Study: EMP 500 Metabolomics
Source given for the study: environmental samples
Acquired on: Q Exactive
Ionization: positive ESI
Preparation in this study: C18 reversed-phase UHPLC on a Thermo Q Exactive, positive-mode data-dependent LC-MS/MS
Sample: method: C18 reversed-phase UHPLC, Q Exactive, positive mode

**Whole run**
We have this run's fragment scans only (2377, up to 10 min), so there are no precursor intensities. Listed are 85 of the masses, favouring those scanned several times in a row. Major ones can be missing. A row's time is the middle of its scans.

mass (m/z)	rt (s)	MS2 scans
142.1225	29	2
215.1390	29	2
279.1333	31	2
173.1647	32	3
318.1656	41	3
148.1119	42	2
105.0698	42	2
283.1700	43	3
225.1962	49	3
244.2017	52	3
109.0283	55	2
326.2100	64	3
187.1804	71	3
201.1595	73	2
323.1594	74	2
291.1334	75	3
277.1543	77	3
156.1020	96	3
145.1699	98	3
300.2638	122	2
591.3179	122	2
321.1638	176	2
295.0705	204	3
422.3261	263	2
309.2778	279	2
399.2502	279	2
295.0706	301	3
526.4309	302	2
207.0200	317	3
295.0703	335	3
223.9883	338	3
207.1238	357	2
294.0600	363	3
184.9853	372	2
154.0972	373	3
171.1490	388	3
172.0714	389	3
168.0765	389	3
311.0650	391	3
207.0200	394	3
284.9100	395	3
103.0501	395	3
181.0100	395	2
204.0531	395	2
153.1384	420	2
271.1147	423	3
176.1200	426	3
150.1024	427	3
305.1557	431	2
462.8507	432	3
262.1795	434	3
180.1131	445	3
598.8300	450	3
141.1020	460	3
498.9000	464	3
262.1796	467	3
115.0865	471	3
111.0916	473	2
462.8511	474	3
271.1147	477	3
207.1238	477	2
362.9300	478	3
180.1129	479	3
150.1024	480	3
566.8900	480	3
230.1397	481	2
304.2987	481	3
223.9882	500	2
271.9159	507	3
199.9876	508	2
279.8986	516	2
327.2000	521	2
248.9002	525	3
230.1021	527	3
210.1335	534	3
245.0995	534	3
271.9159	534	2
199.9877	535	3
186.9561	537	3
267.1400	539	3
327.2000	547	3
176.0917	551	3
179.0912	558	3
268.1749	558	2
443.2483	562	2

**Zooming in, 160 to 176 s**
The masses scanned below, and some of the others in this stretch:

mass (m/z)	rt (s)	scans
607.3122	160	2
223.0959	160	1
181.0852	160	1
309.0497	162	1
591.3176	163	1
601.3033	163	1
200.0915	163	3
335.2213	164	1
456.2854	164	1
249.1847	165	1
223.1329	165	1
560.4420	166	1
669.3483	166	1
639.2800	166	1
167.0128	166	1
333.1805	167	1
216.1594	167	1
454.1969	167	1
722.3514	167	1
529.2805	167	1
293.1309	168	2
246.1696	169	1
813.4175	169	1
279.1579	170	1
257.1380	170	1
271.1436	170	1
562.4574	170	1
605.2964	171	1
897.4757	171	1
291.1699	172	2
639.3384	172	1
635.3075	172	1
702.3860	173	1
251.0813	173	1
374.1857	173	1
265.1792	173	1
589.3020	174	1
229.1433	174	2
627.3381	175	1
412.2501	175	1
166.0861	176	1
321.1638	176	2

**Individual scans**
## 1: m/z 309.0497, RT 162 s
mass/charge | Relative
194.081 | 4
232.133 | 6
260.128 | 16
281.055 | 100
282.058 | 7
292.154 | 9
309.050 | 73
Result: Neutral losses: CO to 281.055. Ranked ion formulas (unconfirmed): C16H9N2O5+ 0.50.

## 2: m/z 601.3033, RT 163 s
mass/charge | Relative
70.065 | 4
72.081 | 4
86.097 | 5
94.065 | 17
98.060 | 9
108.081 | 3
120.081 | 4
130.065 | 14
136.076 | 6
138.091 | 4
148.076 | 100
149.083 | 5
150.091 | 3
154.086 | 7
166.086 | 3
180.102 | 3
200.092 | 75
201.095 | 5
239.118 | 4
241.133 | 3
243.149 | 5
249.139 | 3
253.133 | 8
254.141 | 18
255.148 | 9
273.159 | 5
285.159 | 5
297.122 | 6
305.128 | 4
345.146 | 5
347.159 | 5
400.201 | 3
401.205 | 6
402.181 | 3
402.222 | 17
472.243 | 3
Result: Low-mass fragments fit 154.086 C8H12NO2+, 136.076 C8H10NO+, 130.065 C9H8N+, 98.060 C5H8NO+, 94.065 C6H8N+.

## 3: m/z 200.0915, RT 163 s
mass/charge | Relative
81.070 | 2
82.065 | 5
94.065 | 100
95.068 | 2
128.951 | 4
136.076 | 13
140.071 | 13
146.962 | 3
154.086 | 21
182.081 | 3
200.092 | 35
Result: Ion formula C9H14NO4+; adduct and structure open.
Assigned peaks:
  82.065 = C5H8N+
  94.065 = C6H8N+
  136.076 = C8H10NO+ (CH2O2 + H2O lost)
  140.071 = C7H10NO2+ (C2H4O2 lost)
  154.086 = C8H12NO2+ (CH2O2 lost)
  200.092 = C9H14NO4+ precursor

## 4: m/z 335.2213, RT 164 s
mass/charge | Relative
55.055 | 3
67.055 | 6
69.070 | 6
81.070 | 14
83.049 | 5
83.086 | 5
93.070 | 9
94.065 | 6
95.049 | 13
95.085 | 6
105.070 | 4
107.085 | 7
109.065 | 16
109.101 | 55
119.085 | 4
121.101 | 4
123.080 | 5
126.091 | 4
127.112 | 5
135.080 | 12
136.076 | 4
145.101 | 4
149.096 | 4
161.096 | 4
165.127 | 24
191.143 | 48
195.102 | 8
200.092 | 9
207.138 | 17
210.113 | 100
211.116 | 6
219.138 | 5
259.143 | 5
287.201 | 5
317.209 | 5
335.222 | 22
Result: Ion formula C20H31O4+; adduct and structure open.
Assigned peaks:
  67.055 = C5H7+
  69.070 = C5H9+
  81.070 = C6H9+
  83.049 = C5H7O+
  83.086 = C6H11+
  93.070 = C7H9+
  95.049 = C6H7O+
  95.085 = C7H11+
  107.085 = C8H11+
  109.065 = C7H9O+
  109.101 = C8H13+
  119.085 = C9H11+
  121.101 = C9H13+
  123.080 = C8H11O+
  127.112 = C8H15O+
  135.080 = C9H11O+
  161.096 = C11H13O+
  165.127 = C11H17O+
  191.143 = C13H19O+
  195.102 = C11H15O3+
  207.138 = C13H19O2+
  219.138 = C14H19O2+
  287.201 = C19H27O2+ (CH4O2 lost)
  335.222 = C20H31O4+ precursor

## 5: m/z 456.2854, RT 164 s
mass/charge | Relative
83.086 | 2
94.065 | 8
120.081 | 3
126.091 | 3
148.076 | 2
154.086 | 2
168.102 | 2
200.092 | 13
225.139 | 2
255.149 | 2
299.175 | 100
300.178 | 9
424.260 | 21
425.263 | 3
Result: Neutral losses: CH4O to 424.260. Low-mass fragments fit 94.065 C6H8N+. Ranked ion formulas (unconfirmed): C26H38N3O4+ 0.26.

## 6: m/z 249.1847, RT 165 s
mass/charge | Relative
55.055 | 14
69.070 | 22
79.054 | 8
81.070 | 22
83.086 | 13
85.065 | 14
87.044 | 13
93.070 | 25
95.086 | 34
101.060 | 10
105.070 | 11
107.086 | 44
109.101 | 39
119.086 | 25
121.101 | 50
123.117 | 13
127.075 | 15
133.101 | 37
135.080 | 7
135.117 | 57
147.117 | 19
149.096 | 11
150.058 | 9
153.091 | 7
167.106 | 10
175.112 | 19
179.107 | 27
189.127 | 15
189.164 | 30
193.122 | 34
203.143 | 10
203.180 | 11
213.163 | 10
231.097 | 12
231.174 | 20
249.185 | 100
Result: Ion formula C16H25O2+; adduct and structure open.
Assigned peaks:
  55.055 = C4H7+
  69.070 = C5H9+
  79.054 = C6H7+
  81.070 = C6H9+
  83.086 = C6H11+
  85.065 = C5H9O+
  87.044 = C4H7O2+
  93.070 = C7H9+
  95.086 = C7H11+
  101.060 = C5H9O2+
  105.070 = C8H9+
  107.086 = C8H11+
  109.101 = C8H13+
  119.086 = C9H11+
  121.101 = C9H13+
  123.117 = C9H15+
  127.075 = C7H11O2+
  133.101 = C10H13+
  135.080 = C9H11O+
  135.117 = C10H15+
  147.117 = C11H15+
  149.096 = C10H13O+
  153.091 = C9H13O2+ (C7H12 lost)
  167.106 = C10H15O2+ (C6H10 lost)
  175.112 = C12H15O+ (C4H10O lost)
  179.107 = C11H15O2+ (C5H10 lost)
  189.127 = C13H17O+ (C3H8O lost)
  189.164 = C14H21+ (C2H4O2 lost)
  193.122 = C12H17O2+ (C4H8 lost)
  203.143 = C14H19O+ (C2H6O lost)
  203.180 = C15H23+ (CH2O2 lost)
  213.163 = C16H21+ (2 H2O lost)
  231.174 = C16H23O+ (H2O lost)
  249.185 = C16H25O2+ precursor

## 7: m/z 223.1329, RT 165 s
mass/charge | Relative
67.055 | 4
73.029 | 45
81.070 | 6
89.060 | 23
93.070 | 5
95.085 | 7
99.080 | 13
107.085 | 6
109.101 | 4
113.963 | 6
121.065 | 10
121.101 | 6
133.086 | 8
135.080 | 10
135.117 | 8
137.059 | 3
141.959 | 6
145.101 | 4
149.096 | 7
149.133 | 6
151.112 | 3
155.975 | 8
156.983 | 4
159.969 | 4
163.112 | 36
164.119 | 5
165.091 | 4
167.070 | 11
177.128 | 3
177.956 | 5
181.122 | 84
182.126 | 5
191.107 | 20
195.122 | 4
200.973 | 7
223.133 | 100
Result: Ion C13H19O3+, likely [M+H]+ of C13H18O3; structure open.
Assigned peaks:
  67.055 = C5H7+
  73.029 = C3H5O2+
  81.070 = C6H9+
  93.070 = C7H9+
  95.085 = C7H11+
  99.080 = C6H11O+
  107.085 = C8H11+
  109.101 = C8H13+
  121.065 = C8H9O+
  121.101 = C9H13+
  135.080 = C9H11O+ (C4H8O2 lost)
  135.117 = C10H15+ (C3H4O3 lost)
  137.059 = C8H9O2+ (C5H10O lost)
  145.101 = C11H13+ (C2H6O3 lost)
  149.096 = C10H13O+ (C3H6O2 lost)
  149.133 = C11H17+ (C2H2O3 lost)
  163.112 = C11H15O+ (C2H4O2 lost)
  165.091 = C10H13O2+ (C3H6O lost)
  167.070 = C9H11O3+ (C4H8 lost)
  177.128 = C12H17O+ (CH2O2 lost)
  181.122 = C11H17O2+ (C2H2O lost)
  191.107 = C12H15O2+ (CH4O lost)
  223.133 = C13H19O3+ precursor

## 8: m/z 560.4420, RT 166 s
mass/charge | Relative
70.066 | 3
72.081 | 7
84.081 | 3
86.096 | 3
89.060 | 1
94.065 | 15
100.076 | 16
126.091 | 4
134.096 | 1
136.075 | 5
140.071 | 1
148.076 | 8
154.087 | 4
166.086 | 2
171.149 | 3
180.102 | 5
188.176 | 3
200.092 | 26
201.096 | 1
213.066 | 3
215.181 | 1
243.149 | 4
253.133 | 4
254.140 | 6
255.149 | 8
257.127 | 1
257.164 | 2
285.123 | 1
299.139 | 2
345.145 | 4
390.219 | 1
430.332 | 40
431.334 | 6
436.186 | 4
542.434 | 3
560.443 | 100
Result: Ranked ion formulas (unconfirmed): C33H58N3O4+ 0.63. The first would be C33H57N3O4 as [M+H]+. If C33H58N3O4+: assigned product ions: 542.434 C33H56N3O3+, 430.332 C27H44NO3+, 299.139 C17H19N2O3+, 255.149 C16H19N2O+, 253.133 C16H17N2O+, 243.149 C15H19N2O+, 213.066 C12H9N2O2+, 200.092 C9H14NO4+, 188.176 C9H22N3O+, 180.102 C10H14NO2+, 171.149 C9H19N2O+, 166.086 C9H12NO2+, 154.087 C8H12NO2+, 148.076 C9H10NO+, 136.075 C8H10NO+, 126.091 C7H12NO+, 100.076 C5H10NO+, 94.065 C6H8N+, 86.096 C5H12N+, 84.081 C5H10N+, 72.081 C4H10N+, 70.066 C4H8N+.

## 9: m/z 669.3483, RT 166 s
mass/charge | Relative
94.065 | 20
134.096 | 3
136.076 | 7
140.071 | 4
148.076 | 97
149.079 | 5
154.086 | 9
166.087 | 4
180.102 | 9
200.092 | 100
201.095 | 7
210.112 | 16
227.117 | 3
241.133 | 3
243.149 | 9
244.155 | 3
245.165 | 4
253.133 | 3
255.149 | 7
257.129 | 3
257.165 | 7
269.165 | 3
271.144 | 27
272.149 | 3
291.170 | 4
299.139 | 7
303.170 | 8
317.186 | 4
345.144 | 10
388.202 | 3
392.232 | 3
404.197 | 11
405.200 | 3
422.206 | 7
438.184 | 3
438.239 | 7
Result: Low-mass fragments fit 154.086 C8H12NO2+, 136.076 C8H10NO+, 94.065 C6H8N+.

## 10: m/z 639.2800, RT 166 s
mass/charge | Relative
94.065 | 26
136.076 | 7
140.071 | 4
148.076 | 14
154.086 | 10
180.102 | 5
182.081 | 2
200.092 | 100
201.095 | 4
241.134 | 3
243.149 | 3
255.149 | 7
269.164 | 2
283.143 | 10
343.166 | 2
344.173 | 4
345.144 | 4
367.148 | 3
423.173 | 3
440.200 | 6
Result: Tentative composition C33H44NaO11+. This ion alone may not settle the call. Much of the strong signal is not assigned to this ion.

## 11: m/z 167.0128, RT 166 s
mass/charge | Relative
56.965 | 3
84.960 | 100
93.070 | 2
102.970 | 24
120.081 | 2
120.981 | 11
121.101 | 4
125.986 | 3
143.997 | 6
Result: Likely inorganic or metal-containing ion.

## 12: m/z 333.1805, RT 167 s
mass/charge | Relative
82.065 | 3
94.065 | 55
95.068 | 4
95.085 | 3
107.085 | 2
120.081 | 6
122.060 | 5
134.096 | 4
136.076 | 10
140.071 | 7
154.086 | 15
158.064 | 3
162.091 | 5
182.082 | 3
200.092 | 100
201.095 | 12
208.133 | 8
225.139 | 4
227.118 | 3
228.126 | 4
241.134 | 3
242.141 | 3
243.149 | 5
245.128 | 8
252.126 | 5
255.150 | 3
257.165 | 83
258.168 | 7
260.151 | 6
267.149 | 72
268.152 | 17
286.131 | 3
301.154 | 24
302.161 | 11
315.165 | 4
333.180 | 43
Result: Tentative composition C18H25N2O4+.
Assigned peaks:
  94.065 = C6H8N+
  120.081 = C8H10N+
  122.060 = C7H8NO+
  136.076 = C8H10NO+
  140.071 = C7H10NO2+
  154.086 = C8H12NO2+
  162.091 = C10H12NO+
  200.092 = C9H14NO4+
  208.133 = C12H18NO2+
  225.139 = C15H17N2+
  243.149 = C15H19N2O+ (C3H6O3 lost)
  245.128 = C14H17N2O2+ (C4H8O2 lost)
  257.165 = C16H21N2O+ (C2H4O3 lost)
  267.149 = C17H19N2O+
  301.154 = C17H21N2O3+ (CH4O lost)
  302.161 = C17H22N2O3+•
  333.180 = C18H25N2O4+ precursor

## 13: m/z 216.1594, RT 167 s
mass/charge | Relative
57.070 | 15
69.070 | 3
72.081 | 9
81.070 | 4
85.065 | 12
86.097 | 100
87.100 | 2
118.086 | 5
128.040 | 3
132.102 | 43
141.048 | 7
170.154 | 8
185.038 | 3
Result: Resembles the [M+H]+ spectrum of Leu-C7:0 (CCCCCCC(=O)NC(CC(C)C)C(=O)O, m/z 244.1907); the precursor differs by -C2H4. (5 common, 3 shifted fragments) Ion C11H22NO3+, neutral C11H21NO3. The scaffold is a hypothesis.
Assigned peaks:
  57.070 = C4H9+
  69.070 = C5H9+
  85.065 = C5H9O+
  86.097 = C5H12N+
  132.102 = C6H14NO2+ (C5H8O lost)
  170.154 = C10H20NO+ (CH2O2 lost)

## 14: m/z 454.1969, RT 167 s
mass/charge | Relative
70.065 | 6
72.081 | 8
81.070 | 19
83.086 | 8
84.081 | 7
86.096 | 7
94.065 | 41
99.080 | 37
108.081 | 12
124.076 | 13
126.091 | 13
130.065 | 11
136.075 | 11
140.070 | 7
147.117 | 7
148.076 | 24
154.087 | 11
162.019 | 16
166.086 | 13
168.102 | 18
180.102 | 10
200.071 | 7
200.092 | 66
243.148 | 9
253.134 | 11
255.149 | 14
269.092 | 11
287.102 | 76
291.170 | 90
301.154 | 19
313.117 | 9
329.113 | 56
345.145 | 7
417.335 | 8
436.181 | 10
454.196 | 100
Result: Ion C24H28N3O6+, likely [M+H]+ of C24H27N3O6; structure open.
Assigned peaks:
  70.065 = C4H8N+
  72.081 = C4H10N+
  81.070 = C6H9+
  83.086 = C6H11+
  84.081 = C5H10N+
  86.096 = C5H12N+
  94.065 = C6H8N+
  99.080 = C6H11O+
  108.081 = C7H10N+
  124.076 = C7H10NO+
  126.091 = C7H12NO+
  130.065 = C9H8N+
  136.075 = C8H10NO+
  140.070 = C7H10NO2+
  147.117 = C11H15+
  148.076 = C9H10NO+
  154.087 = C8H12NO2+
  166.086 = C9H12NO2+
  168.102 = C9H14NO2+
  180.102 = C10H14NO2+
  200.071 = C12H10NO2+
  200.092 = C9H14NO4+
  243.148 = C15H19N2O+
  253.134 = C16H17N2O+
  255.149 = C16H19N2O+
  269.092 = C15H13N2O3+
  287.102 = C15H15N2O4+
  291.170 = C16H23N2O3+
  301.154 = C17H21N2O3+
  313.117 = C17H17N2O4+
  329.113 = C17H17N2O5+
  345.145 = C18H21N2O5+
  454.196 = C24H28N3O6+ precursor
Candidates for C24H27N3O6 [M+H]+, with the chance of each:
  COC(=O)CC1CCC2C(COc3ccc(NC(=O)Nc4ccccc4)cc3C(=O)N2C)O1 (in silico) 12%
  CC(NC(=O)CC1C=CC(NC(=O)Nc2ccc3c(c2)OCO3)C(CO)O1)c1ccccc1 10%
  something else 78%

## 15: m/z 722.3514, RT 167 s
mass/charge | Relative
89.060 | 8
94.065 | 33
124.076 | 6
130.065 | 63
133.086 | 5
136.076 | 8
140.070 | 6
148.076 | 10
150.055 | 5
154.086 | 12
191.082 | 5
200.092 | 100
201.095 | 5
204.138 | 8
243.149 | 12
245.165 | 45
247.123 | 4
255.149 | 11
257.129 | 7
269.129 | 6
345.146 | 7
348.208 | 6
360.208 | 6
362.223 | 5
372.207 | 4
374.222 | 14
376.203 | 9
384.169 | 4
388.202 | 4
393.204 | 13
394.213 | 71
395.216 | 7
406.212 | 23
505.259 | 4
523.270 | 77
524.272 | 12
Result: Low-mass fragments fit 154.086 C8H12NO2+, 136.076 C8H10NO+, 130.065 C9H8N+, 124.076 C7H10NO+, 94.065 C6H8N+, 89.060 C4H9O2+. Possible markers: 130.065 (indole methylene).

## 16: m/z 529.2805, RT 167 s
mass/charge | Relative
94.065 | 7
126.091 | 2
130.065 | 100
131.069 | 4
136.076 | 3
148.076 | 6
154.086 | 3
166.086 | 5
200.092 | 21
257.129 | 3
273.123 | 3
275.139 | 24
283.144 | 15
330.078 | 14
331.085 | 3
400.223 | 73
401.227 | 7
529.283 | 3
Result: Low-mass fragments fit 130.065 C9H8N+, 94.065 C6H8N+. Possible markers: 130.065 (indole methylene).

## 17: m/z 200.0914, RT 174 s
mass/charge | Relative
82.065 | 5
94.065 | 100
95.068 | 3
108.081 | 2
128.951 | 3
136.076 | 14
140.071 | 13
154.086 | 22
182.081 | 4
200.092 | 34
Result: Ion formula C9H14NO4+; adduct and structure open.
Assigned peaks:
  82.065 = C5H8N+
  94.065 = C6H8N+
  136.076 = C8H10NO+ (CH2O2 + H2O lost)
  140.071 = C7H10NO2+ (C2H4O2 lost)
  154.086 = C8H12NO2+ (CH2O2 lost)
  200.092 = C9H14NO4+ precursor

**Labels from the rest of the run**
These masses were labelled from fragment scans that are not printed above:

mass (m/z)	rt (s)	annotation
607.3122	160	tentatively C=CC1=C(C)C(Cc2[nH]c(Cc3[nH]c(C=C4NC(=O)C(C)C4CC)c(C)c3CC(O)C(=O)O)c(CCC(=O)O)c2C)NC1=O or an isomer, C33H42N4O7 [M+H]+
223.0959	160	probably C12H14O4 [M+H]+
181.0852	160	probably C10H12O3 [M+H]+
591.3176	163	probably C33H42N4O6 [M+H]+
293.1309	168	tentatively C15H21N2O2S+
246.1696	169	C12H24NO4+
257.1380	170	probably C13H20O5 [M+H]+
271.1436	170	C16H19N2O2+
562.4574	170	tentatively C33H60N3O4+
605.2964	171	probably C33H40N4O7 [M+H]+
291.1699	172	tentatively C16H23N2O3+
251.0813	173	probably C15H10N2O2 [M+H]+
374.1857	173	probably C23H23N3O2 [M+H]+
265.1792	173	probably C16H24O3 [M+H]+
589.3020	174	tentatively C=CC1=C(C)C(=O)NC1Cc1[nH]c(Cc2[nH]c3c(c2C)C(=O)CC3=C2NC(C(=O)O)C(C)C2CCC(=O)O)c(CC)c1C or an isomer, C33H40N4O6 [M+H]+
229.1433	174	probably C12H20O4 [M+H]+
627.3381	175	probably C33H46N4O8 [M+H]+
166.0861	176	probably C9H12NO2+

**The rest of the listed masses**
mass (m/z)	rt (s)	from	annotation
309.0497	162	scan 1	no label
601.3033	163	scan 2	no label
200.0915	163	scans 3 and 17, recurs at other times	C9H14NO4+ (perhaps background, or a peak's tail)
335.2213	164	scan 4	C20H31O4+
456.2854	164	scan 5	no label
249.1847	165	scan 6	C16H25O2+
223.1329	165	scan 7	probably C13H18O3 [M+H]+
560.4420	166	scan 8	no label
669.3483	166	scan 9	no label
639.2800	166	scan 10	tentatively C33H44NaO11+ (the spectrum may be mixed)
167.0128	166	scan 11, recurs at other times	probably an inorganic or metal-containing ion (perhaps background, or a peak's tail)
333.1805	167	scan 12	tentatively C18H25N2O4+
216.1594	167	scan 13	probably C11H21NO3 [M+H]+
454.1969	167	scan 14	probably C24H27N3O6 [M+H]+
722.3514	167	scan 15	no label
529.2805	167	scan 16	no label
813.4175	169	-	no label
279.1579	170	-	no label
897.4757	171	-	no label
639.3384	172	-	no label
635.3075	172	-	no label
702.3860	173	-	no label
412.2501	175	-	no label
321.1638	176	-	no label